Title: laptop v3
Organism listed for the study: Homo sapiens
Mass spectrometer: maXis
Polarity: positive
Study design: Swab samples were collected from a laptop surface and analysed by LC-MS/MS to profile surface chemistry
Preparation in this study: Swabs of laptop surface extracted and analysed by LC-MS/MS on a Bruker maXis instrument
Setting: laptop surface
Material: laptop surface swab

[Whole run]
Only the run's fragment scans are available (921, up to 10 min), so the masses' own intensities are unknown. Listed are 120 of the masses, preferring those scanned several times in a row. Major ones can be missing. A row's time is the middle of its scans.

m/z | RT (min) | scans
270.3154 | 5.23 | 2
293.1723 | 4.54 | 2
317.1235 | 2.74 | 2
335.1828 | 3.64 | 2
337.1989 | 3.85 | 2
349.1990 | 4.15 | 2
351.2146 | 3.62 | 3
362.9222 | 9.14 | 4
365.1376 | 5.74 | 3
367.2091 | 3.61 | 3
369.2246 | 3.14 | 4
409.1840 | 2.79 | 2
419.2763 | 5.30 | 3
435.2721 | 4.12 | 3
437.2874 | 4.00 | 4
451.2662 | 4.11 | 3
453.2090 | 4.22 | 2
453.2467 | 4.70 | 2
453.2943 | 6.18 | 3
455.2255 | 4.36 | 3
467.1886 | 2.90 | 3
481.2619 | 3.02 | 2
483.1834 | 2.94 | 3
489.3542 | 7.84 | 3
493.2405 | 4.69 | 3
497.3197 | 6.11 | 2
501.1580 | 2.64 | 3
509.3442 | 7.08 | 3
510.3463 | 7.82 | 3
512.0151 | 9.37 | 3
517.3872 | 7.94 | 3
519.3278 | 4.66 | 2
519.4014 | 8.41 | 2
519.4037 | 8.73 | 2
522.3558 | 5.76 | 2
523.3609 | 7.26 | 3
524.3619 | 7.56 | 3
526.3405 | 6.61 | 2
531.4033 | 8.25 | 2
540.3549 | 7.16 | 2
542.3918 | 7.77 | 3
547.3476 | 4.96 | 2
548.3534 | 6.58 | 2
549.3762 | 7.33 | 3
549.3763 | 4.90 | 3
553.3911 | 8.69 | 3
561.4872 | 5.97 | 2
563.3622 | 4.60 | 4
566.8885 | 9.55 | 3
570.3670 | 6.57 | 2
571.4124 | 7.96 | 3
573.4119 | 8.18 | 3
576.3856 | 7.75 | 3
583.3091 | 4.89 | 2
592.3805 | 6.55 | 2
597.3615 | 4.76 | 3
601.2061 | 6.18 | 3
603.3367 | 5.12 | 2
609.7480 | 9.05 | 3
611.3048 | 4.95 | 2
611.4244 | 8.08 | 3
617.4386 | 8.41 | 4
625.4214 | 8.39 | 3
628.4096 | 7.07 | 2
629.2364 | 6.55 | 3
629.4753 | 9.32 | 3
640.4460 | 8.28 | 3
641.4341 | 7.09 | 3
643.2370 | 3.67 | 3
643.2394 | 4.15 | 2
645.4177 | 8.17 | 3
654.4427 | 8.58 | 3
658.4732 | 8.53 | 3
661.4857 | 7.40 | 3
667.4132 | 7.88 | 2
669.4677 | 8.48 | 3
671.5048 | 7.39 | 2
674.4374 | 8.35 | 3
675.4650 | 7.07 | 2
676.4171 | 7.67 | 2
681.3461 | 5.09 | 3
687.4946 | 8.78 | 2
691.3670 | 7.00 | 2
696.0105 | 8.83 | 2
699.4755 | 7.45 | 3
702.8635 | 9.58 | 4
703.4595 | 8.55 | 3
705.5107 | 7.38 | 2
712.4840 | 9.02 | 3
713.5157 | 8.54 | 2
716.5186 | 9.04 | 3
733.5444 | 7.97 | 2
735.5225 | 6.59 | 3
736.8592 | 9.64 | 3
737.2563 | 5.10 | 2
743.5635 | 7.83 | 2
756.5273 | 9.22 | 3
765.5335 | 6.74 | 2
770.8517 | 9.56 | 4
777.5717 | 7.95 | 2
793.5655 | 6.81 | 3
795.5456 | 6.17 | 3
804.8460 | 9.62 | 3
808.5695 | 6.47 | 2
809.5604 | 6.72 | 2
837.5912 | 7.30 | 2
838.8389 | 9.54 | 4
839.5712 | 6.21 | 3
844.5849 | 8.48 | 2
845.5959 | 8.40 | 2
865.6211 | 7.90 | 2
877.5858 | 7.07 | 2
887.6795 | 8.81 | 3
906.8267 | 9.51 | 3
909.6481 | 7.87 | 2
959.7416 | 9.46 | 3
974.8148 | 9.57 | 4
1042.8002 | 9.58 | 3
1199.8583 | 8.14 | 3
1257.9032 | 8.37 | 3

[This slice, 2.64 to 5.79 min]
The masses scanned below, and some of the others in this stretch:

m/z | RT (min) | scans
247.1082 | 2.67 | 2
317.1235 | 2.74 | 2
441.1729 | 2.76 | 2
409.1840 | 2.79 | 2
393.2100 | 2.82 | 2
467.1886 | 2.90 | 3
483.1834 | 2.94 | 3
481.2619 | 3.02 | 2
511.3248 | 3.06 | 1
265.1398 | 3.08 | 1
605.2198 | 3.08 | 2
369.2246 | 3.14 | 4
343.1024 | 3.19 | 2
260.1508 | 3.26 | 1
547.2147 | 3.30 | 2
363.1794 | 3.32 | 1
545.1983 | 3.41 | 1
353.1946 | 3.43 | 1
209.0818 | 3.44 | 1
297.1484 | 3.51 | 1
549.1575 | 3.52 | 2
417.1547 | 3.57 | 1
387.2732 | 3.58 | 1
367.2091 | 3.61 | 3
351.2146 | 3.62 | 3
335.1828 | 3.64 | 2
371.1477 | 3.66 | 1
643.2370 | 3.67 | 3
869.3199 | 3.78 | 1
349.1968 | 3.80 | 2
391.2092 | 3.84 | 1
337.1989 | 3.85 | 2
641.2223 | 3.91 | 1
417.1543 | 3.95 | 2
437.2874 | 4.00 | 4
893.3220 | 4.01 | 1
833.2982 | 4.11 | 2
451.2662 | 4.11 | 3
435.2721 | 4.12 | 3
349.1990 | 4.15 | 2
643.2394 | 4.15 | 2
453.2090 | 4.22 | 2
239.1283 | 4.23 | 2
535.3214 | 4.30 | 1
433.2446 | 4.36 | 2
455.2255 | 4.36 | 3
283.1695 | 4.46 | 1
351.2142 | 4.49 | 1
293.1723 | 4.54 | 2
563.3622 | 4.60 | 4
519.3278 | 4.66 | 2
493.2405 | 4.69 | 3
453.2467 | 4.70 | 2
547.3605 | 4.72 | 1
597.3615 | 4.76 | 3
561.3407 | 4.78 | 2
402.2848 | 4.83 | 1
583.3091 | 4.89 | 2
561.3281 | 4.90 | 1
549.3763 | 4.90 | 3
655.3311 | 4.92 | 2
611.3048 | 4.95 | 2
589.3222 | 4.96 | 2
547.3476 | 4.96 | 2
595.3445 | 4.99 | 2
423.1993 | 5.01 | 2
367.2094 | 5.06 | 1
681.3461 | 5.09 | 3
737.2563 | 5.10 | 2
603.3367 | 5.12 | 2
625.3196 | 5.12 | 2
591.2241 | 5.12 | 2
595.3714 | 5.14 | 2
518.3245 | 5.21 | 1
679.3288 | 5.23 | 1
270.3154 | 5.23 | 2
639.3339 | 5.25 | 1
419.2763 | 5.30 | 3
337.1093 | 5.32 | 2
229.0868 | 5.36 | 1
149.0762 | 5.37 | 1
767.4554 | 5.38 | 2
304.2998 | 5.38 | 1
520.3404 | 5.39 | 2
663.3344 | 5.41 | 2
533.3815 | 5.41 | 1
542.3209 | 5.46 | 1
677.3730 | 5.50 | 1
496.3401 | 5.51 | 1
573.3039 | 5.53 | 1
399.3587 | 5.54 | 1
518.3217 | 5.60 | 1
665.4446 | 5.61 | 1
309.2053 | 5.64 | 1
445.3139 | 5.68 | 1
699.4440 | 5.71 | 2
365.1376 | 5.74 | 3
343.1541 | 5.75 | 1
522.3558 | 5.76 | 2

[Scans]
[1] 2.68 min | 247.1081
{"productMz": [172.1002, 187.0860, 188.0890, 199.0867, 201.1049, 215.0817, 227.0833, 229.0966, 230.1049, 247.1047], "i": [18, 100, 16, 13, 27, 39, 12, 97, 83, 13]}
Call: C13H15N2O3+; most likely C13H14N2O3 as [M+H]+. No structure assigned.
Assigned peaks:
- 172.1002 C11H12N2+•
- 187.0860 C11H11N2O+ (loss of C2H4O2)
- 199.0867 C12H11N2O+ (loss of CH4O2)
- 215.0817 C12H11N2O2+ (loss of CH4O)
- 229.0966 C13H13N2O2+ (loss of H2O)
- 230.1049 C13H14N2O2+•
- 247.1047 precursor

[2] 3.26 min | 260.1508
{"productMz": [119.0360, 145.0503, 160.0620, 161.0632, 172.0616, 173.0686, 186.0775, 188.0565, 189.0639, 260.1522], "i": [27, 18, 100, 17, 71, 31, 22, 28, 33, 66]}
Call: Level 3: C13H17N5O | [M+H]+ | 1,N6-Hydroxy-epoxyoctenal-adenine or isomer | CCCCCC(O)c1cnc2c3nc[nH]c3ncn12.
Assigned peaks:
- 119.0360 C5H3N4+ (loss of C8H15NO)
- 145.0503 C7H5N4+ (loss of C6H13NO)
- 160.0620 C7H6N5+ (loss of C6H12O)
- 172.0616 C8H6N5+ (loss of C5H12O)
- 173.0686 C8H7N5+•
- 186.0775 C9H8N5+ (loss of C4H10O)
- 188.0565 C8H6N5O+ (loss of C5H12)
- 189.0639 C8H7N5O+•
- 260.1522 precursor

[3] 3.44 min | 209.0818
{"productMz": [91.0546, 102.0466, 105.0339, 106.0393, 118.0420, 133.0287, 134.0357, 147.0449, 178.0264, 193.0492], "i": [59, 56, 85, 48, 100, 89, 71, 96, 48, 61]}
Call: Ion formula C11H13O4+; adduct and structure open.
Assigned peaks:
- 91.0546 C7H7+ (loss of C4H6O4)
- 102.0466 C8H6+•
- 105.0339 C7H5O+ (loss of C4H8O3)
- 118.0420 C8H6O+•
- 133.0287 C8H5O2+ (loss of C3H8O2)
- 134.0357 C8H6O2+•
- 147.0449 C9H7O2+ (loss of C2H6O2)
- 193.0492 C10H9O4+ (loss of CH4)
Possible structures for C11H12O4 [M+H]+ (probability):
- Sinapaldehyde, COc1cc(C=CC=O)cc(OC)c1O 0.14
- something else 0.86

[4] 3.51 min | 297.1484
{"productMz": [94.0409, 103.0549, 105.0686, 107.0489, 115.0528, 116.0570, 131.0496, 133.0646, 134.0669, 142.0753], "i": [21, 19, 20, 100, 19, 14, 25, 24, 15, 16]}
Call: Ion formula C19H21O3+; adduct and structure open.
Assigned peaks:
- 94.0409 C6H6O+•
- 103.0549 C8H7+ (loss of C11H14O3)
- 107.0489 C7H7O+ (loss of C12H14O2)
- 131.0496 C9H7O+ (loss of C10H14O2)
- 133.0646 C9H9O+ (loss of C10H12O2)

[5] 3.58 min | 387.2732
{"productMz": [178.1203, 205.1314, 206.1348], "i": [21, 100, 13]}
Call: Ion formula C20H36N4NaO2+; adduct and structure open.
Assigned peaks:
- 178.1203 C9H17NNaO+
- 205.1314 C10H18N2NaO+ (loss of C10H18N2O)

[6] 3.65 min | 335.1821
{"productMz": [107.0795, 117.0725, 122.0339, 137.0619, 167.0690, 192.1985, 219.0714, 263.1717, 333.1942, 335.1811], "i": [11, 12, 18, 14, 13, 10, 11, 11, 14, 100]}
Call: Tentative composition C14H27N2O7+. The call may need more than this one scan.

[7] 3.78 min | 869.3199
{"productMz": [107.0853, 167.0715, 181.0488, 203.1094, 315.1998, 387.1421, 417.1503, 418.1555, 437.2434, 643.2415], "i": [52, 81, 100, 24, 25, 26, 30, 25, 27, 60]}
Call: Tentative composition C44H53O18+. Another ion of the same compound would help confirm this.
Assigned peaks:
- 107.0853 C8H11+
- 181.0488 C9H9O4+
- 387.1421 C21H23O7+
- 417.1503 C29H21O3+
- 418.1555 C29H22O3+•

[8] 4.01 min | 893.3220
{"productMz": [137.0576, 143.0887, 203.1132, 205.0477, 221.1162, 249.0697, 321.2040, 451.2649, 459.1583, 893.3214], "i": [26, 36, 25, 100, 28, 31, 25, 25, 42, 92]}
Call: Unassigned.

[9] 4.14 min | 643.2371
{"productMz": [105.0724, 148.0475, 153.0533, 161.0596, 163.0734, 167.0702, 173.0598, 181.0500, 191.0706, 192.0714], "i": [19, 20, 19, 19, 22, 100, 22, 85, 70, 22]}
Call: C33H39O13+; most likely C33H38O13 as [M+H]+. No structure assigned.
Assigned peaks:
- 161.0596 C10H9O2+
- 167.0702 C9H11O3+
- 173.0598 C11H9O2+
- 181.0500 C9H9O4+
- 191.0706 C11H11O3+
Possible structures for C33H38O13 [M+H]+ (probability):
- HDPP-syringaresinol, COc1cc(C(=O)C(CO)Oc2c(OC)cc(C3OCC4C(c5cc(OC)c(O)c(OC)c5)OCC34)cc2OC)cc(OC)c1O (in silico) 0.11
- something else 0.89

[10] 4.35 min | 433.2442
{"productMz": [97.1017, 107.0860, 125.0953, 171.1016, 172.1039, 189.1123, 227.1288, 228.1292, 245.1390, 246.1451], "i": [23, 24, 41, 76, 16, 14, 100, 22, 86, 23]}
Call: Tentative composition C21H37O9+.
Assigned peaks:
- 97.1017 C7H13+
- 107.0860 C8H11+
- 125.0953 C8H13O+
- 171.1016 C9H15O3+
- 189.1123 C9H17O4+
- 227.1288 C12H19O4+
- 245.1390 C12H21O5+ (loss of C9H16O4)

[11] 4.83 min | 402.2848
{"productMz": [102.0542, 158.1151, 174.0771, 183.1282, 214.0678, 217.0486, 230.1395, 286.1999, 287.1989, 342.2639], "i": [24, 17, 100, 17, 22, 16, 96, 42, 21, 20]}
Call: C21H40NO6+; most likely C21H39NO6 as [M+H]+. No structure assigned.
Assigned peaks:
- 102.0542 C4H8NO2+
- 174.0771 C7H12NO4+
- 230.1395 C11H20NO4+ (loss of C10H20O2)
- 286.1999 C15H28NO4+ (loss of C6H12O2)
- 287.1989 C19H27O2+
- 342.2639 C19H36NO4+ (loss of C2H4O2)

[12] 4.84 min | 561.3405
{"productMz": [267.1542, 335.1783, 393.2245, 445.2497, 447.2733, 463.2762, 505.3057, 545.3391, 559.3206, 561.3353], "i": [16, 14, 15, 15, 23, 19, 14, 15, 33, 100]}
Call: Tentative composition C30H50NaO8+. Another ion of the same compound would help confirm this.

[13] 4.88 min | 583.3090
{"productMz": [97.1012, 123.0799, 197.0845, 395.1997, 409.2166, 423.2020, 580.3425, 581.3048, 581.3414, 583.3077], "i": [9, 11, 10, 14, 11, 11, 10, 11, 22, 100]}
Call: Tentative composition C28H48NaO11+. Another ion of the same compound would help confirm this.

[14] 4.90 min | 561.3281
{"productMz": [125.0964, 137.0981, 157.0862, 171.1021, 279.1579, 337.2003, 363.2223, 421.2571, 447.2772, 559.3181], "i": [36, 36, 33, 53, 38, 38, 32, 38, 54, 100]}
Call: By mass alone: 171.1021 C9H15O3+, 157.0862 C8H13O3+, 125.0964 C8H13O+.

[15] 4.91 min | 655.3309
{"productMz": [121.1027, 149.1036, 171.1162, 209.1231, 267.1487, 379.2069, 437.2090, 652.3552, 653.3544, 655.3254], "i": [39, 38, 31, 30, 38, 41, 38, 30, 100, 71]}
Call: By mass alone: 171.1162 C13H15+.

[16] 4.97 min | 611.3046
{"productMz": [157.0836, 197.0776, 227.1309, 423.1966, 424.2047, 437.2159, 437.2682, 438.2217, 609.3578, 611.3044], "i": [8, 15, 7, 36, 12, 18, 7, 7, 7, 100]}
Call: Tentative composition C29H48NaO12+.
Assigned peaks:
- 157.0836 C6H14NaO3+
- 197.0776 C8H14NaO4+
- 423.1966 C20H32NaO8+ (loss of C9H16O4)
- 424.2047 C20H33NaO8+•
- 611.3044 precursor

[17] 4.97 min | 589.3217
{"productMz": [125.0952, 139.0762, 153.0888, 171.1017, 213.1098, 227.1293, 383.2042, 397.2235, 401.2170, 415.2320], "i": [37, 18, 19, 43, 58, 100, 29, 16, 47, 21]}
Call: Ion formula C29H49O12+; adduct and structure open. This scan alone may not settle the call.

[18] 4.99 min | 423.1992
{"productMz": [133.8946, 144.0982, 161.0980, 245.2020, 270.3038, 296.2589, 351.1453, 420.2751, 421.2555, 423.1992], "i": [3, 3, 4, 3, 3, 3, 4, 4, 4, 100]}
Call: Tentative composition C20H32NaO8+. Another ion of the same compound would help confirm this.

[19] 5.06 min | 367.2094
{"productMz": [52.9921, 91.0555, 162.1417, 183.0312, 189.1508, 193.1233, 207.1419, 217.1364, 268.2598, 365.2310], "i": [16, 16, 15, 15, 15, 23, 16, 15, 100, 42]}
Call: Unknown.

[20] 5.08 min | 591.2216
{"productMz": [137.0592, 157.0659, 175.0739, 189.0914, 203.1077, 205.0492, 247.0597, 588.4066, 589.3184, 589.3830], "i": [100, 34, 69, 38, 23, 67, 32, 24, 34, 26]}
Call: Tentative composition C31H36NaO10+. This scan alone may not settle the call.
Assigned peaks:
- 137.0592 C8H9O2+
- 175.0739 C9H12NaO2+
- 189.0914 C12H13O2+
- 203.1077 C13H15O2+
- 205.0492 C11H9O4+
- 247.0597 C13H11O5+

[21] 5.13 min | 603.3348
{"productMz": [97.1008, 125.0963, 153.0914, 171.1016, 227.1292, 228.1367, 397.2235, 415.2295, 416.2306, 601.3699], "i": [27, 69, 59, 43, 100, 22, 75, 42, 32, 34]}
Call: Ion formula C30H51O12+; adduct and structure open. This scan alone may not settle the call.

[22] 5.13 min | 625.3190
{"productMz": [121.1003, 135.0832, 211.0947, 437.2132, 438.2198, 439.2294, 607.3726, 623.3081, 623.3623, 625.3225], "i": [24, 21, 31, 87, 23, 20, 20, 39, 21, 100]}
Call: Tentative composition C30H50NaO12+. This scan alone may not settle the call.
Assigned peaks:
- 121.1003 C9H13+
- 211.0947 C9H16NaO4+
- 437.2132 C21H34NaO8+ (loss of C9H16O4)
- 438.2198 C21H35NaO8+•
- 439.2294 C21H36NaO8+ (loss of C9H14O4)
- 625.3225 precursor

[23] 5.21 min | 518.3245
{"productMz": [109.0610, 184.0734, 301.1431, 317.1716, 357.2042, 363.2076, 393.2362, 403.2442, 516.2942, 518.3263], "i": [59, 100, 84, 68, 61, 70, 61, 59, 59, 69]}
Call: Tentative composition C26H49NO7P+. This scan alone may not settle the call.

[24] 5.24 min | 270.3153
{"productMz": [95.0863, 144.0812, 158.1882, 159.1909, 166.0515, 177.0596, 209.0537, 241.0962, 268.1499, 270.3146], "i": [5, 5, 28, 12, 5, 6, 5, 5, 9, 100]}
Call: Tentative composition C18H40N+.

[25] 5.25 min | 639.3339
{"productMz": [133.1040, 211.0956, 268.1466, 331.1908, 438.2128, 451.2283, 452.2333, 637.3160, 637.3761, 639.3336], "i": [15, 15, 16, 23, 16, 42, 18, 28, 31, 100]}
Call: Tentative composition C31H52NaO12+. Another ion of the same compound would help confirm this.
Assigned peaks:
- 211.0956 C11H15O4+
- 268.1466 C18H20O2+•
- 331.1908 C20H27O4+
- 451.2283 C22H36NaO8+ (loss of C9H16O4)
- 639.3336 precursor

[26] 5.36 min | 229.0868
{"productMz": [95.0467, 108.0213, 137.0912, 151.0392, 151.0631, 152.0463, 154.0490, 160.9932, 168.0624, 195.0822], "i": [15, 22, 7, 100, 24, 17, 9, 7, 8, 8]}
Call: C14H13O3+; most likely C14H12O3 as [M+H]+. No structure assigned.
Assigned peaks:
- 108.0213 C6H4O2+•
- 151.0392 C8H7O3+ (loss of C6H6)
- 152.0463 C8H8O3+•
Possible structures for C14H12O3 [M+H]+ (probability):
- oxybenzone, COc1ccc(C(=O)c2ccccc2)c(O)c1 0.34
- (2-hydroxy-5-methoxyphenyl)-phenylmethanone, COc1ccc(O)c(C(=O)c2ccccc2)c1 0.12
- something else 0.54

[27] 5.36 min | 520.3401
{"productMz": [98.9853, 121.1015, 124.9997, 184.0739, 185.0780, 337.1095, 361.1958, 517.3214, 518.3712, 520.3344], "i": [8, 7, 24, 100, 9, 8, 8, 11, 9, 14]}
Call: A weak lead: LPC 18:2, C26H50NO7P, [M+H]+.
Assigned peaks:
- 121.1015 C9H13+
- 124.9997 C2H6O4P+
- 184.0739 C5H15NO4P+
- 520.3344 precursor

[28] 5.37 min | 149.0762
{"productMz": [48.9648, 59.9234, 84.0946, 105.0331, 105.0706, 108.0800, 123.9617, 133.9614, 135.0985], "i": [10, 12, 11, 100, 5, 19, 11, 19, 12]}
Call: Unknown.

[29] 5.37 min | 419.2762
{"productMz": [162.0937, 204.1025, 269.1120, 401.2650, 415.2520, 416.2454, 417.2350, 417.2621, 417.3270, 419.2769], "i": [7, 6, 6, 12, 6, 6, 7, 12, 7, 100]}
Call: Tentative composition C25H39O5+. This scan alone may not settle the call.

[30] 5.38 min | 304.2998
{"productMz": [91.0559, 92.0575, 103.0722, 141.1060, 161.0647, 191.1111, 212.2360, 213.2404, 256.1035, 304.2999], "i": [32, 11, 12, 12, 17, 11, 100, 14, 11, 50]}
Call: Tentatively Benzododecinium, CCCCCCCCCCCC[N+](C)(C)Cc1ccccc1 or a related isomer (C21H38N, [M]+).

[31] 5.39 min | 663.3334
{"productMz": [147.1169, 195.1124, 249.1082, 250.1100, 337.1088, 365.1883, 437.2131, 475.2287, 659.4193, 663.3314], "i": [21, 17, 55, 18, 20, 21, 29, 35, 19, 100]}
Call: By mass alone: 147.1169 C11H15+.

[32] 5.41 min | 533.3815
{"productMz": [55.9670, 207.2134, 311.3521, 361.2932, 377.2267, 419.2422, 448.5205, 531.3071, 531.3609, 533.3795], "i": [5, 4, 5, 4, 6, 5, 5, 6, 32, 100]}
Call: Tentative composition C30H54NaO6+.

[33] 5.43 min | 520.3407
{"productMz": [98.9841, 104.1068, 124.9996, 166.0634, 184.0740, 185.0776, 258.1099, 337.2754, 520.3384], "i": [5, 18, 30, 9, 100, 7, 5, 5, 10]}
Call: LPC 18:2, C26H50NO7P, [M+H]+; lysophosphatidylcholine by its class-specific fragments.
Assigned peaks:
- 98.9841 H4O4P+
- 104.1068 C5H14NO+
- 124.9996 C2H6O4P+
- 166.0634 C5H13NO3P+
- 184.0740 C5H15NO4P+
- 258.1099 C8H21NO6P+
- 337.2754 C21H37O3+ (loss of C5H14NO4P)
- 520.3384 precursor

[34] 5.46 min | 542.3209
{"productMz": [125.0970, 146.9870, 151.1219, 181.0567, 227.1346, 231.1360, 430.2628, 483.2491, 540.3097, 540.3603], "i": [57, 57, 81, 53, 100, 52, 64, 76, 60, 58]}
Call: Elutes with scan 33, and together they fit one molecule, C26H50NO7P, as [M+H]+ there and [M+Na]+ here. The ion is then C26H50NNaO7P+.

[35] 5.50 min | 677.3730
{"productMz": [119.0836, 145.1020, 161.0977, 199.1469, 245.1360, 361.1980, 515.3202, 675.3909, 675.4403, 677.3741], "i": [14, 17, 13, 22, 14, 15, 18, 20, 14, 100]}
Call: Tentative composition C31H58NaO14+. This scan alone may not settle the call.

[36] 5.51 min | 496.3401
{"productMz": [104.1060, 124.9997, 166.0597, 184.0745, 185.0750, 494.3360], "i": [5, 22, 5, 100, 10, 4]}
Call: Level 3: LPC 16:0 | C24H50NO7P | [M+H]+.
Assigned peaks:
- 104.1060 C5H14NO+
- 124.9997 C2H6O4P+

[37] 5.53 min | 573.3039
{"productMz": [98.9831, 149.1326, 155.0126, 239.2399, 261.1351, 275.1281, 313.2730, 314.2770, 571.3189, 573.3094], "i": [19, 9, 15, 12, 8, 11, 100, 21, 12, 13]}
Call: Likely the lipid LPI 16:0 (C25H49O12P, [M+H]+).
Assigned peaks:
- 149.1326 C11H17+
- 275.1281 C16H19O4+
- 313.2730 C19H37O3+
- 573.3094 precursor

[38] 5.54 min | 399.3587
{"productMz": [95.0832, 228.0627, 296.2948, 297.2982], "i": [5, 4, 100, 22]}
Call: Tentative composition C23H47N2O3+.
Assigned peaks:
- 296.2948 C19H38NO+ (loss of C4H9NO2)
Possible structures for C23H46N2O3 [M+H]+ (probability):
- pendecamaine, CCCCCCCCCCCCCCCC(=O)NCCC[N+](C)(C)CC(=O)[O-] 0.49
- something else 0.51

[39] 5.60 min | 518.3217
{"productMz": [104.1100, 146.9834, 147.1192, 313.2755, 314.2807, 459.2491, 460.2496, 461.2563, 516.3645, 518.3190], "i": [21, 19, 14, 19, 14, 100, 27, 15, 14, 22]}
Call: Likely the lipid LPC 16:0 (C24H50NO7P, [M+Na]+).
Assigned peaks:
- 146.9834 C4H4O4P+
- 459.2491 C21H41NaO7P+ (loss of C3H9N)
- 518.3190 precursor

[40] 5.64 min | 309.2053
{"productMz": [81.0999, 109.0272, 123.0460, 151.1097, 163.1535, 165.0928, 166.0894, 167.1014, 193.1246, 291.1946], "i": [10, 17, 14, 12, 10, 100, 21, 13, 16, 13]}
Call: Ion formula C18H29O4+; adduct and structure open. This scan alone may not settle the call. Much of the strong signal is not assigned to this ion.

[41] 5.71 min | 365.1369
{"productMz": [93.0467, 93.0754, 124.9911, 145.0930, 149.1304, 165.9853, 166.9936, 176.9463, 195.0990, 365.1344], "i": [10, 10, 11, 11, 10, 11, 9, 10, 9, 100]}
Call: Tentative composition C20H22NaO5+. Another ion of the same compound would help confirm this.

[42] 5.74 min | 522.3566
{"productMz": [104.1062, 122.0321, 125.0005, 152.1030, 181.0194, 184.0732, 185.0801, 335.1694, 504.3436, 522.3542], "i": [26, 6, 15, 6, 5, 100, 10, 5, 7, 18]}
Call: LPC 18:1, C26H52NO7P, [M+H]+; lysophosphatidylcholine by its class-specific fragments.
Assigned peaks:
- 104.1062 C5H14NO+
- 125.0005 C2H6O4P+
- 184.0732 C5H15NO4P+
- 185.0801 C9H13O4+
- 504.3436 C26H51NO6P+ (loss of H2O)
- 522.3542 precursor

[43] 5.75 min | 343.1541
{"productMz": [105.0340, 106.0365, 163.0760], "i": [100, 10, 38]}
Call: Tentatively Di(propylene glycol) dibenzoate, CC(COCC(C)OC(=O)c1ccccc1)OC(=O)c1ccccc1 (C20H22O5, [M+H]+). Likely class: Benzene and substituted derivatives. This scan alone may not settle the call.
Assigned peaks:
- 105.0340 C7H5O+
- 163.0760 C10H11O2+ (loss of C10H12O3)
Possible structures for C20H22O5 [M+H]+ (probability):
- Di(propylene glycol) dibenzoate, CC(COCC(C)OC(=O)c1ccccc1)OC(=O)c1ccccc1 0.57
- 2-(2-benzoyloxypropoxy)propyl benzoate, CC(COC(=O)c1ccccc1)OCC(C)OC(=O)c1ccccc1 0.13
- 3-(3-benzoyloxypropoxy)propyl benzoate, O=C(OCCCOCCCOC(=O)c1ccccc1)c1ccccc1 0.10
- 2-(1-benzoyloxypropan-2-yloxy)propyl benzoate, CC(COC(=O)c1ccccc1)OC(C)COC(=O)c1ccccc1 0.05
- something else 0.15

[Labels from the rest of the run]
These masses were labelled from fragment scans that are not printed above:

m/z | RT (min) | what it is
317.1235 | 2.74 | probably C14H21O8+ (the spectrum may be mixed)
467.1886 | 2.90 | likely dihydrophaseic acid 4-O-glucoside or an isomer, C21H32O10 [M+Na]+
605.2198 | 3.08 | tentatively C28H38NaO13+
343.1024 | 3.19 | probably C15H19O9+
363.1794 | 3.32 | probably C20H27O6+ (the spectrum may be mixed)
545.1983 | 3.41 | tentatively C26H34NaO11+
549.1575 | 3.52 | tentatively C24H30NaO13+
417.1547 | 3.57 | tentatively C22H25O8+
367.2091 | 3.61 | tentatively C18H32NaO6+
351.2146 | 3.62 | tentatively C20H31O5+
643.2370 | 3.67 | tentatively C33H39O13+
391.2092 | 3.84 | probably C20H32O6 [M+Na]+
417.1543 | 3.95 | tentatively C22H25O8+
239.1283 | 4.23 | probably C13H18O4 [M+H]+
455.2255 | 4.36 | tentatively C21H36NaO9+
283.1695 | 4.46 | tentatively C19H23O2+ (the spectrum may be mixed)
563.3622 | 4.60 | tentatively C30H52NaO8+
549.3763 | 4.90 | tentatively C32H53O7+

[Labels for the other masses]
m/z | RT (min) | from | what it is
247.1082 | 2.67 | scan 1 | probably C13H14N2O3 [M+H]+
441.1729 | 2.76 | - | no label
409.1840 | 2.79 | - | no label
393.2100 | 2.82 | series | likely a PEG-type polymer or detergent, one of a series with steps of C2H4O
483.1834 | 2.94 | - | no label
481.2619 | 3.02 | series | likely a PEG-type polymer or detergent, one of a series with steps of C2H4O
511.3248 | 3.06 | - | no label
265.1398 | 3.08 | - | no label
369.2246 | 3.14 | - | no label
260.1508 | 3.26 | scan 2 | tentatively 1,N6-Hydroxy-epoxyoctenal-adenine or an isomer, C13H17N5O [M+H]+
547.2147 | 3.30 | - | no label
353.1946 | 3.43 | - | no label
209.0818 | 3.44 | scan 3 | C11H13O4+
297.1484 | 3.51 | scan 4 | C19H21O3+
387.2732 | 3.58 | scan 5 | C20H36N4NaO2+
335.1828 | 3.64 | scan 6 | tentatively C14H27N2O7+
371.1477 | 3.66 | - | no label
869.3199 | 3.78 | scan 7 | tentatively C44H53O18+
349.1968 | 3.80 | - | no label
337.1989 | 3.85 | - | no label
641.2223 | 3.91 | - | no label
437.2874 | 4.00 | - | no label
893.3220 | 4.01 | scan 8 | no label
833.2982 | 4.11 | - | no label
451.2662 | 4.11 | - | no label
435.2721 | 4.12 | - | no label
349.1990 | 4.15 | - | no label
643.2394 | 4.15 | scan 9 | probably C33H38O13 [M+H]+
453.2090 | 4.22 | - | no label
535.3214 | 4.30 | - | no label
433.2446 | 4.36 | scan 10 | tentatively C21H37O9+
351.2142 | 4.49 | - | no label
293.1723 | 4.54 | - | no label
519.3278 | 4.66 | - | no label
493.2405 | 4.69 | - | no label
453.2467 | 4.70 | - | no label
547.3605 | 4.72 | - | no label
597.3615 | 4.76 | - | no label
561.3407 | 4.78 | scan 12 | tentatively C30H50NaO8+
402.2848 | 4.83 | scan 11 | probably C21H39NO6 [M+H]+
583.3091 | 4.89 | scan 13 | tentatively C28H48NaO11+
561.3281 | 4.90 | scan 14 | no label
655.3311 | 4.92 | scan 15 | no label
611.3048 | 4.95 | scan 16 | tentatively C29H48NaO12+
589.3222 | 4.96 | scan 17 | probably C29H49O12+
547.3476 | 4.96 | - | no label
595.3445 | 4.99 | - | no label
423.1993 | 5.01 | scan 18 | tentatively C20H32NaO8+
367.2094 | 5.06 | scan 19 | no label
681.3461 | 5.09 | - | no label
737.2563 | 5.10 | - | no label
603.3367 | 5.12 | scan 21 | probably C30H51O12+
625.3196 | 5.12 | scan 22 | tentatively C30H50NaO12+
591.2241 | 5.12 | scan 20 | tentatively C31H36NaO10+
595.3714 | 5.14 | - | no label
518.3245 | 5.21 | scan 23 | tentatively C26H49NO7P+
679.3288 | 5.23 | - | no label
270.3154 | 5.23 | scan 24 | tentatively C18H40N+
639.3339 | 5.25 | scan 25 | tentatively C31H52NaO12+
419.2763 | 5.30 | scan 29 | tentatively C25H39O5+
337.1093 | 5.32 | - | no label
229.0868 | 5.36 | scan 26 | probably C14H12O3 [M+H]+
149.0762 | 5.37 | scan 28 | no label
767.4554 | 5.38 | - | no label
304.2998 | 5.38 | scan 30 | tentatively Benzododecinium or an isomer, C21H38N [M]+, usually a lab contaminant
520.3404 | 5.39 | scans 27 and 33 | LPC 18:2, C26H50NO7P [M+H]+
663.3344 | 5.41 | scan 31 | no label
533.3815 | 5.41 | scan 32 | tentatively C30H54NaO6+
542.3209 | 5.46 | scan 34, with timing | probably [M+Na]+ of the molecule that gives 520.3404 (LPC 18:2)
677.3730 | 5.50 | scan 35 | tentatively C31H58NaO14+
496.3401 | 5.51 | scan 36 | LPC 16:0, C24H50NO7P [M+H]+
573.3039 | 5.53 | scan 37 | likely LPI 16:0, C25H49O12P [M+H]+
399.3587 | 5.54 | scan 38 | tentatively C23H47N2O3+
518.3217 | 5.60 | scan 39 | likely LPC 16:0, C24H50NO7P [M+Na]+
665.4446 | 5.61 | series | likely a PEG-type polymer or detergent, one of a series with steps of C2H4O
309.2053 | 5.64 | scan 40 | probably C18H29O4+ (the spectrum may be mixed)
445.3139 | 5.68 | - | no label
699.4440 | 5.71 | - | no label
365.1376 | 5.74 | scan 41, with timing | probably [M+Na]+ of the molecule that gives 343.1541 (tentatively Di(propylene glycol) dibenzoate), usually a lab contaminant
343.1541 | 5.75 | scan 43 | tentatively Di(propylene glycol) dibenzoate, C20H22O5 [M+H]+, usually a lab contaminant
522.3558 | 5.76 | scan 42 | LPC 18:1, C26H52NO7P [M+H]+

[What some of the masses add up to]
- At 5.39 min, 2 masses probably come from one molecule, LPC 18:2 (C26H50NO7P): 520.3404 [M+H]+ and 542.3209 [M+Na]+.
- At 5.75 min, 2 masses probably come from one molecule, tentatively Di(propylene glycol) dibenzoate (C20H22O5), usually a lab contaminant: 343.1541 [M+H]+ and 365.1376 [M+Na]+.